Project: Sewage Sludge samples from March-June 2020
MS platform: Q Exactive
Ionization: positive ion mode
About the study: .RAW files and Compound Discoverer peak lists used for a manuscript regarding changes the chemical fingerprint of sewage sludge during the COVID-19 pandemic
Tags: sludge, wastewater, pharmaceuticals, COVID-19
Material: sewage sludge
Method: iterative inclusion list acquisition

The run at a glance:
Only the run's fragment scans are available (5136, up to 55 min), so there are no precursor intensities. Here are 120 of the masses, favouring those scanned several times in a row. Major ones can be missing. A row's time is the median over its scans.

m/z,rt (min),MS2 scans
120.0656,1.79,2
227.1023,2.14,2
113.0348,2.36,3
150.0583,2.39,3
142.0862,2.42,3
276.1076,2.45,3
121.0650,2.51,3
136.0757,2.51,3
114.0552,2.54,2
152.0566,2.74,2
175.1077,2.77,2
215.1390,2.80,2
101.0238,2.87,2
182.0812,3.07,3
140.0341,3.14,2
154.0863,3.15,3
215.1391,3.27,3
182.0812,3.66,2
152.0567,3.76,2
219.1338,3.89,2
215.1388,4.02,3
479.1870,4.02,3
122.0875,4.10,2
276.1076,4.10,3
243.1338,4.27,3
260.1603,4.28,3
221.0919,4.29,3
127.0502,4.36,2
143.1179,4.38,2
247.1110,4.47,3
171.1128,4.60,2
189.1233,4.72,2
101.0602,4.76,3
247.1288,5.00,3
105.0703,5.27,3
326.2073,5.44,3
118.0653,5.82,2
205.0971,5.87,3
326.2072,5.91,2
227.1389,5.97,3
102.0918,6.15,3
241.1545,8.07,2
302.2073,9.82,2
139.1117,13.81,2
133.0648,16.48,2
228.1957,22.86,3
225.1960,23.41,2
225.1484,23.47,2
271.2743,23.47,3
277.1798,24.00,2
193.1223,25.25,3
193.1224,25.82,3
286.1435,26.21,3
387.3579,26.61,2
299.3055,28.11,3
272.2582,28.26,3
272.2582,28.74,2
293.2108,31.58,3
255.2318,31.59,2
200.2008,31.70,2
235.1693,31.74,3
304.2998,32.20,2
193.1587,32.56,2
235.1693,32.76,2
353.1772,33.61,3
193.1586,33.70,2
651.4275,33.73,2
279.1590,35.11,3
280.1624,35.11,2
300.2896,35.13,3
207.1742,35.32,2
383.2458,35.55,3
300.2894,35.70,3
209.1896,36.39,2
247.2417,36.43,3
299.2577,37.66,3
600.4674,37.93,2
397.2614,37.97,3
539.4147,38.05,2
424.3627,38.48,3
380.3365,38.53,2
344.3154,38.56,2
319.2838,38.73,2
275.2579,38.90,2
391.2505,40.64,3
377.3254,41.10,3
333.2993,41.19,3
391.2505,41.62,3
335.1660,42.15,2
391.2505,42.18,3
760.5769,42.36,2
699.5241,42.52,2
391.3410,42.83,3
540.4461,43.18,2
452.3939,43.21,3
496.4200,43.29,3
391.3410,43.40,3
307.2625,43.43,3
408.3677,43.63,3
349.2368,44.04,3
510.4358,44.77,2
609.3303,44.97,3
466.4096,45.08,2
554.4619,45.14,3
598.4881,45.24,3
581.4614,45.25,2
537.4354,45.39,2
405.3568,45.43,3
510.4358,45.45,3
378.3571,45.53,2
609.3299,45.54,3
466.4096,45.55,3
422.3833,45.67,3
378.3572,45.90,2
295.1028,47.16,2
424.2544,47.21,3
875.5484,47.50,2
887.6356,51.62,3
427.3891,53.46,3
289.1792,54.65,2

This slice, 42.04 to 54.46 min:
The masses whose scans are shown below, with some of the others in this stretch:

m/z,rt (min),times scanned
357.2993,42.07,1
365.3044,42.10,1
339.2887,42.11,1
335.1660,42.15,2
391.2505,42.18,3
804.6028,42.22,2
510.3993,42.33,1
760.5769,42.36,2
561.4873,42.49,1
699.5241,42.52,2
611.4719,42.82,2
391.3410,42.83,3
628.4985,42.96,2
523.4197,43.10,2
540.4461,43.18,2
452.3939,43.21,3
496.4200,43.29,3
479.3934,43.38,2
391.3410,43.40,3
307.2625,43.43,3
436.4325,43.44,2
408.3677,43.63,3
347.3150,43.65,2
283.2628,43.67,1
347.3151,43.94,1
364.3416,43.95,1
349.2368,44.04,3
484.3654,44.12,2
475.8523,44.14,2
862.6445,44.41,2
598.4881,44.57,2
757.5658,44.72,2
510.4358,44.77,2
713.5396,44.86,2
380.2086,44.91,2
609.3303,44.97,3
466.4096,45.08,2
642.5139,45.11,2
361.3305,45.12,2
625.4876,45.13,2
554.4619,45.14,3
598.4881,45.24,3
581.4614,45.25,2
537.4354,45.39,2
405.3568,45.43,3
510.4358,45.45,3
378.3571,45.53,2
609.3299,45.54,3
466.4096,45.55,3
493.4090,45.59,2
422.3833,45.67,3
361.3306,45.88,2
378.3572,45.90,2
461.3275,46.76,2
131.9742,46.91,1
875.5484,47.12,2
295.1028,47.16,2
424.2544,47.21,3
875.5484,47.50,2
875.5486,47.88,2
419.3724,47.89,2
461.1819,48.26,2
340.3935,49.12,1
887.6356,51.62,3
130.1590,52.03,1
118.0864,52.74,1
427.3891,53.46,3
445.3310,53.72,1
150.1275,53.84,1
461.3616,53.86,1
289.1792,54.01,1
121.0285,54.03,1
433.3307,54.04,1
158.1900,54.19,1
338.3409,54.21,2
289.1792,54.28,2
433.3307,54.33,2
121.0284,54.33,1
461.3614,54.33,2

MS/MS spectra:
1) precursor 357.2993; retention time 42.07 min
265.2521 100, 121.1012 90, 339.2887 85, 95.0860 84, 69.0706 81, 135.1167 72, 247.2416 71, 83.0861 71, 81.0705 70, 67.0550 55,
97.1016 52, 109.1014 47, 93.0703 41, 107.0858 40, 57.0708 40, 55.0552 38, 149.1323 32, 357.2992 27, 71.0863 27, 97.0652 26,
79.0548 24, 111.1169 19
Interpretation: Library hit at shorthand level: MG 18:1 | C21H40O4 | [M+H]+.
Assigned peaks: 357.2992 C21H41O4+ precursor | 149.1323 C11H17+ | 135.1167 C10H15+ | 121.1012 C9H13+ | 111.1169 C8H15+ | 109.1014 C8H13+ | 107.0858 C8H11+ | 97.1016 C7H13+ | 97.0652 C6H9O+ | 95.0860 C7H11+ | 93.0703 C7H9+ | 83.0861 C6H11+ | 81.0705 C6H9+ | 79.0548 C6H7+ | 71.0863 C5H11+ | 69.0706 C5H9+ | 67.0550 C5H7+ | 57.0708 C4H9+ | 55.0552 C4H7+

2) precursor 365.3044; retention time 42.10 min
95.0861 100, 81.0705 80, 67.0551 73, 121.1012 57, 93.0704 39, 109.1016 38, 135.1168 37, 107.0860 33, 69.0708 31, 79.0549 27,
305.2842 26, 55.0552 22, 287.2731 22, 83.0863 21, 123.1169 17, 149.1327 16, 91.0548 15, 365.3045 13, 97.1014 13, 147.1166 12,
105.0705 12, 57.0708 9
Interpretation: Composition C23H41O3+; not identified further. (p = 1.00).
Assigned peaks: 365.3045 C23H41O3+ precursor | 305.2842 C21H37O+ (C2H4O2 lost) | 149.1327 C11H17+ | 147.1166 C11H15+ | 135.1168 C10H15+ | 123.1169 C9H15+ | 121.1012 C9H13+ | 109.1016 C8H13+ | 107.0860 C8H11+ | 105.0705 C8H9+ | 97.1014 C7H13+ | 95.0861 C7H11+ | 93.0704 C7H9+ | 91.0548 C7H7+ | 83.0863 C6H11+ | 81.0705 C6H9+ | 79.0549 C6H7+ | 69.0708 C5H9+ | 67.0551 C5H7+ | 57.0708 C4H9+ | 55.0552 C4H7+

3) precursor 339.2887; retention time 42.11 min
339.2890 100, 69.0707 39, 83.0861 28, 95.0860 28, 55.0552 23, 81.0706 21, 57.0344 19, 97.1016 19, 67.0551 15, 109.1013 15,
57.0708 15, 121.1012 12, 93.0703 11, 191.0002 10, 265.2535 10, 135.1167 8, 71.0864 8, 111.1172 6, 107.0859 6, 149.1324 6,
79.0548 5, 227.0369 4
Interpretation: Elutes with scan 1, and the two masses fit one molecule, C21H40O4, as [M+H]+ there and [M+H-H2O]+ here. The ion is then C21H39O3+.
Assigned peaks: 339.2890 C21H39O3+ precursor | 265.2535 C18H33O+ (C3H6O2 lost) | 149.1324 C11H17+ (C10H22O3 lost) | 135.1167 C10H15+ | 121.1012 C9H13+ | 111.1172 C8H15+ | 109.1013 C8H13+ | 107.0859 C8H11+ | 97.1016 C7H13+ | 95.0860 C7H11+ | 93.0703 C7H9+ | 83.0861 C6H11+ | 81.0706 C6H9+ | 79.0548 C6H7+ | 71.0864 C5H11+ | 69.0707 C5H9+ | 67.0551 C5H7+ | 57.0708 C4H9+ | 57.0344 C3H5O+ | 55.0552 C4H7+

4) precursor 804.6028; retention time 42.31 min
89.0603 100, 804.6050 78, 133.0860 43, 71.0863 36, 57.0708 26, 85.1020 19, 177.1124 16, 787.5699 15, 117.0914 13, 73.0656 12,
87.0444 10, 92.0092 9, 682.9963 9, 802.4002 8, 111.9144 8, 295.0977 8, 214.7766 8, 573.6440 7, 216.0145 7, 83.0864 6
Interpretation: C40H86NO14+; most likely C40H82O14 as [M+NH4]+. No structure assigned. (p = 0.93). Class: Organooxygen compounds.
Assigned peaks: 804.6050 C40H86NO14+ precursor | 216.0145 C7H6NO7+ | 177.1124 C8H17O4+ | 133.0860 C6H13O3+ | 117.0914 C6H13O2+ | 89.0603 C4H9O2+ | 87.0444 C4H7O2+ | 85.1020 C6H13+ | 83.0864 C6H11+ | 73.0656 C4H9O+ | 71.0863 C5H11+ | 57.0708 C4H9+
Structure candidates for C40H82O14 [M+NH4]+, most likely first: CCCCCCCCCCCCCCOCCOCCOCCOCCOCCOCCOCCOCCOCCOCCOCCOCCOCCO: 0.51 | none of these: 0.49

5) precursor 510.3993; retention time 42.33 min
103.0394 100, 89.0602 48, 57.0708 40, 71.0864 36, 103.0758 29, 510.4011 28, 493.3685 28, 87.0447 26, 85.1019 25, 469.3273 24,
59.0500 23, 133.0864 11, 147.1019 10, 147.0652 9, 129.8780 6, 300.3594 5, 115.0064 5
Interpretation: C26H56NO8+; most likely C26H52O8 as [M+NH4]+. No structure assigned. (p = 0.99). Class: Carboxylic acids and derivatives.
Assigned peaks: 510.4011 C26H56NO8+ precursor | 147.1019 C7H15O3+ | 147.0652 C6H11O4+ | 133.0864 C6H13O3+ | 103.0758 C5H11O2+ | 103.0394 C4H7O3+ | 89.0602 C4H9O2+ | 87.0447 C4H7O2+ | 85.1019 C6H13+ | 71.0864 C5H11+ | 59.0500 C3H7O+ | 57.0708 C4H9+
Structure candidates for C26H52O8 [M+NH4]+, most likely first: CCCCCCCCCCCCCCOCCOCCOCCOCCOCCOCC(=O)O: 0.18 | none of these: 0.82

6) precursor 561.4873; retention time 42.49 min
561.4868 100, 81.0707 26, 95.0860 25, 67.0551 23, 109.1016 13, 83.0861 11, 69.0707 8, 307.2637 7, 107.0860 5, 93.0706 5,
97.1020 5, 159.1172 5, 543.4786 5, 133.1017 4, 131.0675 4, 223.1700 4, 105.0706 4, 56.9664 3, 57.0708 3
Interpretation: Composition C36H65O4+; not identified further. (p = 0.99).
Assigned peaks: 561.4868 C36H65O4+ precursor | 543.4786 C36H63O3+ (H2O lost) | 307.2637 C20H35O2+ | 223.1700 C14H23O2+ | 159.1172 C12H15+ | 133.1017 C10H13+ | 109.1016 C8H13+ | 107.0860 C8H11+ | 105.0706 C8H9+ | 97.1020 C7H13+ | 95.0860 C7H11+ | 93.0706 C7H9+ | 83.0861 C6H11+ | 81.0707 C6H9+ | 69.0707 C5H9+ | 67.0551 C5H7+ | 57.0708 C4H9+

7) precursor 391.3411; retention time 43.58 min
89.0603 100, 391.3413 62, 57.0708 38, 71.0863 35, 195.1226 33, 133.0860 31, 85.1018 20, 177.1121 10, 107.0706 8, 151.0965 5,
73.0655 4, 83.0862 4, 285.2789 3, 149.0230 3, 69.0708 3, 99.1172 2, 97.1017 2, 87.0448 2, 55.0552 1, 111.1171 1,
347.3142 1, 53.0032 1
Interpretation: Composition C22H47O5+; not identified further. (p = 1.00). Class: Organooxygen compounds.
Assigned peaks: 391.3413 C22H47O5+ precursor | 195.1226 C8H19O5+ (C14H28 lost) | 151.0965 C6H15O4+ | 107.0706 C4H11O3+ | 85.1018 C6H13+ | 71.0863 C5H11+ | 57.0708 C4H9+

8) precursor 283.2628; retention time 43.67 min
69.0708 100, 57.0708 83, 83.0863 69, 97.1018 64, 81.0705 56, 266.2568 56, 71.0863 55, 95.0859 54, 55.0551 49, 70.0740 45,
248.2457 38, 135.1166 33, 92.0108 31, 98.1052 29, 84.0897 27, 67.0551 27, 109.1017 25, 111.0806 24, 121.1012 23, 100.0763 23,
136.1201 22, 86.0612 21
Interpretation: Composition C18H35O2+; not identified further. (p = 1.00).
Assigned peaks: 135.1166 C10H15+ | 121.1012 C9H13+ | 111.0806 C7H11O+ (C11H24O lost) | 109.1017 C8H13+ (C10H22O2 lost) | 97.1018 C7H13+ (C11H22O2 lost) | 95.0859 C7H11+ (C11H24O2 lost) | 83.0863 C6H11+ | 81.0705 C6H9+ | 71.0863 C5H11+ | 69.0708 C5H9+ | 67.0551 C5H7+ | 57.0708 C4H9+ | 55.0551 C4H7+

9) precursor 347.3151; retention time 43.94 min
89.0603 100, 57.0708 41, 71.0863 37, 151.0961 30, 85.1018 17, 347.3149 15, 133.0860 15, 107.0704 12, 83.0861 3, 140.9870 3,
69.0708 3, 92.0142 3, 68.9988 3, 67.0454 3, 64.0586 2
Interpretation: [M+H]+ of C20H42O4; a weak lead is 2-[2-(2-tetradecoxyethoxy)ethoxy]ethanol, CCCCCCCCCCCCCCOCCOCCOCCO or something close to it. (p = 0.59). Class: Organooxygen compounds.
Assigned peaks: 347.3149 C20H43O4+ precursor | 151.0961 C6H15O4+ (C14H28 lost) | 107.0704 C4H11O3+ | 85.1018 C6H13+ | 71.0863 C5H11+ | 57.0708 C4H9+

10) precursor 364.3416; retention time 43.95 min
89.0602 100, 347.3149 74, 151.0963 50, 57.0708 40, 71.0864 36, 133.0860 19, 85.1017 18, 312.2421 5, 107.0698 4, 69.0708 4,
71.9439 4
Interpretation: Appears at about the same time as scan 9, and the two masses fit one molecule, C20H42O4, as [M+H]+ there and [M+NH4]+ here. So this ion is probably C20H46NO4+.
Assigned peaks: 151.0963 C6H15O4+ | 107.0698 C4H11O3+ | 85.1017 C6H13+ | 71.0864 C5H11+ | 57.0708 C4H9+
Structure candidates for C20H42O4 [M+NH4]+, most likely first: 2-[2-(2-tetradecoxyethoxy)ethoxy]ethanol, CCCCCCCCCCCCCCOCCOCCOCCO: 0.50 | none of these: 0.50

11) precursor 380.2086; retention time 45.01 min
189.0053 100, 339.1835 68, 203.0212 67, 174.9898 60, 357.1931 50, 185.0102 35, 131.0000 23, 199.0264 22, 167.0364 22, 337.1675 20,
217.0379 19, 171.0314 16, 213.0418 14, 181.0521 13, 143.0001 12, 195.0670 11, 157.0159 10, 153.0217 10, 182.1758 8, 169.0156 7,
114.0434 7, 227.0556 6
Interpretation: Likely metal adduct ion. (p = 0.57)

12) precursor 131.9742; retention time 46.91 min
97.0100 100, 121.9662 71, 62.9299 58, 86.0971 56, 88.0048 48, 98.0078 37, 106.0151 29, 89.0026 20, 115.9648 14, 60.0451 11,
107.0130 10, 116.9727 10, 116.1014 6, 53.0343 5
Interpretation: No confident formula. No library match.

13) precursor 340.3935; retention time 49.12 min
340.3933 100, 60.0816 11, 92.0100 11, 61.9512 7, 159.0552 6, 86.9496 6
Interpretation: Best ion formula, uncertain: C23H50N+.

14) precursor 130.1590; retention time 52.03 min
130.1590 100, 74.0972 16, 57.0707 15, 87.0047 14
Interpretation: Composition C8H20N+; not identified further. (p = 1.00).
Assigned peaks: 130.1590 C8H20N+ precursor | 74.0972 C4H12N+ (C4H8 lost) | 57.0707 C4H9+ (C4H11N lost)

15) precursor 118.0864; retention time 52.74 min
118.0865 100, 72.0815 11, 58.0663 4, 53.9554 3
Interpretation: Composition C5H12NO2+; not identified further. (p = 0.93).
Assigned peaks: 118.0865 C5H12NO2+ precursor | 72.0815 C4H10N+ (CH2O2 lost) | 58.0663 C3H8N+ (C2H4O2 lost)

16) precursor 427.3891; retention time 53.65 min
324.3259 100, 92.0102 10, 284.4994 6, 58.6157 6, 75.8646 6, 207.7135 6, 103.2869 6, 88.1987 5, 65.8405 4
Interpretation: Best ion formula, uncertain: C25H51N2O3+. This scan alone may not settle the call.

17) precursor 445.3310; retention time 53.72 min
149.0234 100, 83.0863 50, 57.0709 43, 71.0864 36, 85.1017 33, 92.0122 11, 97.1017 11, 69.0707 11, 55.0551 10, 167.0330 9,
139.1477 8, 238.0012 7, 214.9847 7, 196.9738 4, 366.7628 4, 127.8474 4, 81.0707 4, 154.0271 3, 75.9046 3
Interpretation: C28H45O4+; most likely C28H44O4 as [M+H]+. No structure assigned. (p = 0.86).
Assigned peaks: 149.0234 C8H5O3+ | 139.1477 C10H19+ | 97.1017 C7H13+ | 85.1017 C6H13+ | 83.0863 C6H11+ | 71.0864 C5H11+ | 69.0707 C5H9+ | 57.0709 C4H9+ | 55.0551 C4H7+

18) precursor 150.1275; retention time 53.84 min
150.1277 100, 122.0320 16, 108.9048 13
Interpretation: Best ion formula, uncertain: C10H16N+. This scan alone may not settle the call.

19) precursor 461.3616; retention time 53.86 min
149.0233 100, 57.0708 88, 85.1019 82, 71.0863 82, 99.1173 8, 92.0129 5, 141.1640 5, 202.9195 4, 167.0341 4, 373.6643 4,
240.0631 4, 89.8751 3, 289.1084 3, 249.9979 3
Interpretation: [M+H]+ of C29H48O4; a weak lead is CC(C)CCCCCCCCOC(=O)c1ccccc1C(=O)OCCCCCCCC(C)C or something close to it. (p = 0.51).
Assigned peaks: 149.0233 C8H5O3+ | 141.1640 C10H21+ | 99.1173 C7H15+ | 85.1019 C6H13+ | 71.0863 C5H11+ | 57.0708 C4H9+
Structure candidates for C29H48O4 [M+H]+, most likely first: CC(C)CCCCCCCCOC(=O)c1ccccc1C(=O)OCCCCCCCC(C)C: 0.16 | 1-O-decyl 2-O-undecyl benzene-1,2-dicarboxylate, CCCCCCCCCCCOC(=O)c1ccccc1C(=O)OCCCCCCCCCC: 0.08 | CC(C)CCCCCCCCCCOC(=O)c1ccccc1C(=O)OCCCCCC(C)C: 0.05 | 1-O-decyl 2-O-(9-methyldecyl) benzene-1,2-dicarboxylate, CCCCCCCCCCOC(=O)c1ccccc1C(=O)OCCCCCCCCC(C)C: 0.04 | 2-O-(8-methylnonyl) 1-O-undecyl benzene-1,2-dicarboxylate, CCCCCCCCCCCOC(=O)c1ccccc1C(=O)OCCCCCCCC(C)C: 0.03 | none of these: 0.64

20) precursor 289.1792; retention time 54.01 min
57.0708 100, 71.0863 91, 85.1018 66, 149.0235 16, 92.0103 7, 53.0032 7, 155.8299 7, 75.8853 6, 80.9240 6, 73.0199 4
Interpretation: Best ion formula, uncertain: C18H25O3+. This ion alone may not settle the call. (p = 0.84).
Assigned peaks: 149.0235 C8H5O3+ (C10H20 lost) | 85.1018 C6H13+ | 71.0863 C5H11+ | 57.0708 C4H9+ | 53.0032 C3HO+

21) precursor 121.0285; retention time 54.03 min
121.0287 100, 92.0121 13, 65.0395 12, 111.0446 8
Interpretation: Best ion formula, uncertain: C7H5O2+. This scan alone may not settle the call.

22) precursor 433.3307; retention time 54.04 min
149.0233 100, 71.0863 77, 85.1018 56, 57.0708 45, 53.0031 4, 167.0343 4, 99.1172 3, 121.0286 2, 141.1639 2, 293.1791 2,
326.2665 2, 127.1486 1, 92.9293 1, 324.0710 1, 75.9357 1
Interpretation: C27H45O4+; most likely C27H44O4 as [M+H]+. No structure assigned. (p = 0.92). Class: Benzene and substituted derivatives.
Assigned peaks: 149.0233 C8H5O3+ | 85.1018 C6H13+ | 71.0863 C5H11+ | 57.0708 C4H9+ | 53.0031 C3HO+
Structure candidates for C27H44O4 [M+H]+, most likely first: CC(C)CCCCCCCOC(=O)c1ccccc1C(=O)OCCCCCCC(C)C: 0.14 | 2-O-decyl 1-O-nonyl benzene-1,2-dicarboxylate, CCCCCCCCCCOC(=O)c1ccccc1C(=O)OCCCCCCCCC: 0.09 | none of these: 0.77

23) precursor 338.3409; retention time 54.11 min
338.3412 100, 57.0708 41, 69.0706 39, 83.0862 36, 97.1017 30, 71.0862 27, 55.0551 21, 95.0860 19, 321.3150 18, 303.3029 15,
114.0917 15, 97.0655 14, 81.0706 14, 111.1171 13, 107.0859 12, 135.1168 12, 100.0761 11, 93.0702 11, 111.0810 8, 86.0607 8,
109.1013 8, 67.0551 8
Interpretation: Tentatively the lipid FA 22:1 amide (C22H43NO, [M+H]+). (p = 0.57).
Assigned peaks: 338.3412 C22H44NO+ precursor | 135.1168 C10H15+ | 114.0917 C6H12NO+ | 111.1171 C8H15+ | 111.0810 C7H11O+ | 109.1013 C8H13+ | 107.0859 C8H11+ | 100.0761 C5H10NO+ | 97.1017 C7H13+ | 97.0655 C6H9O+ | 95.0860 C7H11+ | 93.0702 C7H9+ | 86.0607 C4H8NO+ | 83.0862 C6H11+ | 81.0706 C6H9+ | 71.0862 C5H11+ | 69.0706 C5H9+ | 67.0551 C5H7+ | 57.0708 C4H9+ | 55.0551 C4H7+

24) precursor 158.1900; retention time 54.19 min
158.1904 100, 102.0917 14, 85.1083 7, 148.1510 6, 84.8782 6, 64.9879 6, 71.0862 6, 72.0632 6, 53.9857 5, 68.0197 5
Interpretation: Best ion formula, uncertain: C10H24N+.

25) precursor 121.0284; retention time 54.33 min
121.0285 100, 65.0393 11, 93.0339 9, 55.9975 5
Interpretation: C7H5O2+; most likely C7H4O2 as [M+H]+. No structure assigned. (p = 0.89).
Assigned peaks: 121.0285 C7H5O2+ precursor | 93.0339 C6H5O+ (CO lost) | 65.0393 C5H5+ (C2O2 lost)
Structure candidates for C7H4O2 [M+H]+, most likely first: 4-methylcyclohex-3-en-5-yne-1,2-dione, CC1=CC(=O)C(=O)C#C1: 0.07 | cyclopenta[b]furan-4-one, O=C1C=Cc2occc21: 0.06 | 2-hydroxybicyclo[4.1.0]hepta-1(6),2,4-trien-7-one, O=c1c2cccc(O)c12: 0.04 | none of these: 0.83

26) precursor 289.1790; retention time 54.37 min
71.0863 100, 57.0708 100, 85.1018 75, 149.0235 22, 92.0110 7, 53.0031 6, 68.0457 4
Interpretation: Best ion formula, uncertain: C18H25O3+. This ion alone may not settle the call. (p = 0.54).
Assigned peaks: 149.0235 C8H5O3+ (C10H20 lost) | 85.1018 C6H13+ | 71.0863 C5H11+ | 57.0708 C4H9+ | 53.0031 C3HO+

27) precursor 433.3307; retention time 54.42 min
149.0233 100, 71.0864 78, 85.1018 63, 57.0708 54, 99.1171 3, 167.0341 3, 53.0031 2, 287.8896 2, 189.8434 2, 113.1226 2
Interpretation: C27H45O4+; most likely C27H44O4 as [M+H]+. No structure assigned. (p = 0.92). Class: Benzene and substituted derivatives.
Assigned peaks: 149.0233 C8H5O3+ | 85.1018 C6H13+ | 71.0864 C5H11+ | 57.0708 C4H9+
Structure candidates for C27H44O4 [M+H]+, most likely first: CC(C)CCCCCCCOC(=O)c1ccccc1C(=O)OCCCCCCC(C)C: 0.14 | 2-O-decyl 1-O-nonyl benzene-1,2-dicarboxylate, CCCCCCCCCCOC(=O)c1ccccc1C(=O)OCCCCCCCCC: 0.09 | none of these: 0.77

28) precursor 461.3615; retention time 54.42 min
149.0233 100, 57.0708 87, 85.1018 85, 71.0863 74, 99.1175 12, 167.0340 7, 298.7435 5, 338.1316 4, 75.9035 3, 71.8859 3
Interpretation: [M+H]+ of C29H48O4; a weak lead is CC(C)CCCCCCCCOC(=O)c1ccccc1C(=O)OCCCCCCCC(C)C or something close to it. (p = 0.51). Class: Benzene and substituted derivatives.
Assigned peaks: 167.0340 C8H7O4+ | 149.0233 C8H5O3+ | 99.1175 C7H15+ | 85.1018 C6H13+ | 71.0863 C5H11+ | 57.0708 C4H9+
Structure candidates for C29H48O4 [M+H]+, most likely first: CC(C)CCCCCCCCOC(=O)c1ccccc1C(=O)OCCCCCCCC(C)C: 0.16 | 1-O-decyl 2-O-undecyl benzene-1,2-dicarboxylate, CCCCCCCCCCCOC(=O)c1ccccc1C(=O)OCCCCCCCCCC: 0.08 | CC(C)CCCCCCCCCCOC(=O)c1ccccc1C(=O)OCCCCCC(C)C: 0.05 | 1-O-decyl 2-O-(9-methyldecyl) benzene-1,2-dicarboxylate, CCCCCCCCCCOC(=O)c1ccccc1C(=O)OCCCCCCCCC(C)C: 0.04 | 2-O-(8-methylnonyl) 1-O-undecyl benzene-1,2-dicarboxylate, CCCCCCCCCCCOC(=O)c1ccccc1C(=O)OCCCCCCCC(C)C: 0.03 | none of these: 0.64

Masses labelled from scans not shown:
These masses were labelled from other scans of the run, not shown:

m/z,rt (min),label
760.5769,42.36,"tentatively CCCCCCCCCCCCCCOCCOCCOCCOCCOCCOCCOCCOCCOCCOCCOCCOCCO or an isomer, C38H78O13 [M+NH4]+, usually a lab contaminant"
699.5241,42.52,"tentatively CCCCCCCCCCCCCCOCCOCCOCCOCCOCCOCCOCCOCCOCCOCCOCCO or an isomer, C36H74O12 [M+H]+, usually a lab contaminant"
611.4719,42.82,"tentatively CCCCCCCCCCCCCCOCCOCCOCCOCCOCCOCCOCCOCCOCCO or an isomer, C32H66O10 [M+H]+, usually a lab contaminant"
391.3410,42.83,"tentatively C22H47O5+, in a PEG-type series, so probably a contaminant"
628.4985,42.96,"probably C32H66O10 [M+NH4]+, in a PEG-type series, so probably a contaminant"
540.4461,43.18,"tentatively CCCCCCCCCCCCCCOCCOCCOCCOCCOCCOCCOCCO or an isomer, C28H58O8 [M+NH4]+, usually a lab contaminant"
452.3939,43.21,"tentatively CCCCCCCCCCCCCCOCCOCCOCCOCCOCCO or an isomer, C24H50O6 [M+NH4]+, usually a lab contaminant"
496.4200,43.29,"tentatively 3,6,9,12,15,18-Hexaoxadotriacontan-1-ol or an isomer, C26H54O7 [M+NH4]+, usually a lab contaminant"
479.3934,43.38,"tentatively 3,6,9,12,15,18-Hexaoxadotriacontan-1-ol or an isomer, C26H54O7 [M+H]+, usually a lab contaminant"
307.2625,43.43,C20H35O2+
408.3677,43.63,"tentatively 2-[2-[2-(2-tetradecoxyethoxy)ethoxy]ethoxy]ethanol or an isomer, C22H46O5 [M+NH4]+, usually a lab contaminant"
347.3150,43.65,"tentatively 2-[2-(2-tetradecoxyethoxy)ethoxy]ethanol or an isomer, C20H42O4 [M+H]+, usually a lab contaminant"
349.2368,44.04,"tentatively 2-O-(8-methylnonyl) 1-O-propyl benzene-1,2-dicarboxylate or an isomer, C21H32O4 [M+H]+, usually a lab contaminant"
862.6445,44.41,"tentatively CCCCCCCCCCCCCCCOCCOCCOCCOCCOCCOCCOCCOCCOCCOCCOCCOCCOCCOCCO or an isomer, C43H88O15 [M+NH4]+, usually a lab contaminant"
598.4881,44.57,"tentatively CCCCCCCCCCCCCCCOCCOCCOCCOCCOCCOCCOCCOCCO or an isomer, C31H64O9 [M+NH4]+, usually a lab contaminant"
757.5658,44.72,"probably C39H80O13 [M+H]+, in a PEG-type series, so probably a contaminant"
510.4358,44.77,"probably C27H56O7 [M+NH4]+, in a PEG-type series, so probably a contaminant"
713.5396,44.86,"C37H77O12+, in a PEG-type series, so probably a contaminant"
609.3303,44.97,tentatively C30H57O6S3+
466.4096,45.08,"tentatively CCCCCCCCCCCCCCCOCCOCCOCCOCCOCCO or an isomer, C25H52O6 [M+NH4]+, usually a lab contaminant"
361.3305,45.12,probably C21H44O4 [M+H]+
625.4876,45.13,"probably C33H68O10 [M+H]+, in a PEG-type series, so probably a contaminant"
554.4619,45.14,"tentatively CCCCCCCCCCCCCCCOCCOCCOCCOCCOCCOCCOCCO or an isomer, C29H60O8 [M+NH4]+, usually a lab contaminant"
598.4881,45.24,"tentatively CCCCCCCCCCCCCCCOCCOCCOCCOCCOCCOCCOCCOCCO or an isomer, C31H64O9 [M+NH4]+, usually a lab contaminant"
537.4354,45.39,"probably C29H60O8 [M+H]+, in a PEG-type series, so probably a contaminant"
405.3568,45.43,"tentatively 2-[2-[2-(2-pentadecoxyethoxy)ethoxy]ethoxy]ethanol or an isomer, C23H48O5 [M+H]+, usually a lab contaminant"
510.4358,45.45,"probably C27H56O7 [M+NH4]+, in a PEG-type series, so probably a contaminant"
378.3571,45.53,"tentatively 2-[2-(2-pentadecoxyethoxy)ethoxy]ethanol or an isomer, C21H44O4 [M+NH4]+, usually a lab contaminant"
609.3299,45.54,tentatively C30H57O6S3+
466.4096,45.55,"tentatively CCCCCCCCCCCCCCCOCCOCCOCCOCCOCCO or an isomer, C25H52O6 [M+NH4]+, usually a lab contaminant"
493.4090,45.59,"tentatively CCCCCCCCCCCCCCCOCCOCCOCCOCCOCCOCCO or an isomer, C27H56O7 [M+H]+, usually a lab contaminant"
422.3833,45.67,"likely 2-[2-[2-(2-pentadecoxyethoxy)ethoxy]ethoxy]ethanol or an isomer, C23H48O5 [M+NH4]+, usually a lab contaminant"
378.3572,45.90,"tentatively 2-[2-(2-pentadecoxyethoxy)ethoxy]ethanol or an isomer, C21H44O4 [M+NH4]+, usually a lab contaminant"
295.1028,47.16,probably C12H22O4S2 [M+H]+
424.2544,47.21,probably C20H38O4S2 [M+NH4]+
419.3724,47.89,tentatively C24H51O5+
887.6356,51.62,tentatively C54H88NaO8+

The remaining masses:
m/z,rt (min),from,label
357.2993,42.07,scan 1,"putatively MG 18:1, C21H40O4 [M+H]+"
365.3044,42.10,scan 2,C23H41O3+
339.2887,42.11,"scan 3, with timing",probably [M+H-H2O]+ of the molecule that gives 357.2993 (putatively MG 18:1)
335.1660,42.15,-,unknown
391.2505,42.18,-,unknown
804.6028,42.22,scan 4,"probably C40H82O14 [M+NH4]+, in a PEG-type series, so probably a contaminant"
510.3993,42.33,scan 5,probably C26H52O8 [M+NH4]+
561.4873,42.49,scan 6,C36H65O4+
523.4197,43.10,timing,"probably [M+H]+ of the molecule that gives 540.4461 (tentatively CCCCCCCCCCCCCCOCCOCCOCCOCCOCCOCCOCCO or an isomer), usually a lab contaminant"
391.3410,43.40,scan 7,"C22H47O5+, in a PEG-type series, so probably a contaminant"
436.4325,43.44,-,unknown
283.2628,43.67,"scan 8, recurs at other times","C18H35O2+ (perhaps background, or a peak's tail)"
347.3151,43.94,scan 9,"tentatively 2-[2-(2-tetradecoxyethoxy)ethoxy]ethanol or an isomer, C20H42O4 [M+H]+, usually a lab contaminant"
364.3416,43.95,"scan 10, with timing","probably [M+NH4]+ of the molecule that gives 347.3151 (tentatively 2-[2-(2-tetradecoxyethoxy)ethoxy]ethanol or an isomer), usually a lab contaminant"
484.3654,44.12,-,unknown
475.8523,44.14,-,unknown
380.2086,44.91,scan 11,probably a metal adduct ion
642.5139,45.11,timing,"probably [M+NH4]+ of the molecule that gives 625.4876 (C33H68O10), in a PEG-type series, so probably a contaminant"
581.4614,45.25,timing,"probably [M+H]+ of the molecule that gives 598.4881 (tentatively CCCCCCCCCCCCCCCOCCOCCOCCOCCOCCOCCOCCOCCO or an isomer), usually a lab contaminant"
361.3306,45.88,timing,"probably [M+H]+ of the molecule that gives 378.3572 (tentatively 2-[2-(2-pentadecoxyethoxy)ethoxy]ethanol or an isomer), usually a lab contaminant"
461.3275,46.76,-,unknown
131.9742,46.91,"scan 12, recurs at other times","unknown (perhaps background, or a peak's tail)"
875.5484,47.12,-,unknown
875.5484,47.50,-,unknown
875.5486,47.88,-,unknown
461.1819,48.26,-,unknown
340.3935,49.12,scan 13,tentatively C23H50N+
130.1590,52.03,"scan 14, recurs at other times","C8H20N+ (perhaps background, or a peak's tail)"
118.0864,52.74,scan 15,C5H12NO2+
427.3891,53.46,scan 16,tentatively C25H51N2O3+
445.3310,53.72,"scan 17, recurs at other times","probably C28H44O4 [M+H]+ (perhaps background, or a peak's tail)"
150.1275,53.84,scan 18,tentatively C10H16N+
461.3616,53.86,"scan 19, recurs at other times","tentatively CC(C)CCCCCCCCOC(=O)c1ccccc1C(=O)OCCCCCCCC(C)C or an isomer, C29H48O4 [M+H]+, usually a lab contaminant (perhaps background, or a peak's tail)"
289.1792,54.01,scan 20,tentatively C18H25O3+
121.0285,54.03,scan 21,tentatively C7H5O2+
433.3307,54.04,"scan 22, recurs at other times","probably C27H44O4 [M+H]+ (perhaps background, or a peak's tail)"
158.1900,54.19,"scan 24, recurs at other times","tentatively C10H24N+ (perhaps background, or a peak's tail)"
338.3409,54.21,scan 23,"tentatively FA 22:1 amide, C22H43NO [M+H]+, usually a lab contaminant"
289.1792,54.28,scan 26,tentatively C18H25O3+
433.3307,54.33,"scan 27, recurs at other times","probably C27H44O4 [M+H]+ (perhaps background, or a peak's tail)"
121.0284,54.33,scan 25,probably C7H4O2 [M+H]+
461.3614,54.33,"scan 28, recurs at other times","tentatively CC(C)CCCCCCCCOC(=O)c1ccccc1C(=O)OCCCCCCCC(C)C or an isomer, C29H48O4 [M+H]+, usually a lab contaminant (perhaps background, or a peak's tail)"

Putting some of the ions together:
- At 42.07 min, 2 masses probably come from one molecule, putatively MG 18:1 (C21H40O4): 357.2993 [M+H]+ and 339.2887 [M+H-H2O]+.
- At 43.18 min, 2 masses probably come from one molecule, tentatively CCCCCCCCCCCCCCOCCOCCOCCOCCOCCOCCOCCO or an isomer (C28H58O8), usually a lab contaminant: 540.4461 [M+NH4]+ and 523.4197 [M+H]+.
- At 43.94 min, 2 masses probably come from one molecule, tentatively 2-[2-(2-tetradecoxyethoxy)ethoxy]ethanol or an isomer (C20H42O4), usually a lab contaminant: 347.3151 [M+H]+ and 364.3416 [M+NH4]+.
- At 45.13 min, 2 masses probably come from one molecule, C33H68O10, in a PEG-type series, so probably a contaminant: 625.4876 [M+H]+ and 642.5139 [M+NH4]+.
- At 45.24 min, 2 masses probably come from one molecule, tentatively CCCCCCCCCCCCCCCOCCOCCOCCOCCOCCOCCOCCOCCO or an isomer (C31H64O9), usually a lab contaminant: 598.4881 [M+NH4]+ and 581.4614 [M+H]+.
- At 45.90 min, 2 masses probably come from one molecule, tentatively 2-[2-(2-pentadecoxyethoxy)ethoxy]ethanol or an isomer (C21H44O4), usually a lab contaminant: 378.3572 [M+NH4]+ and 361.3306 [M+H]+.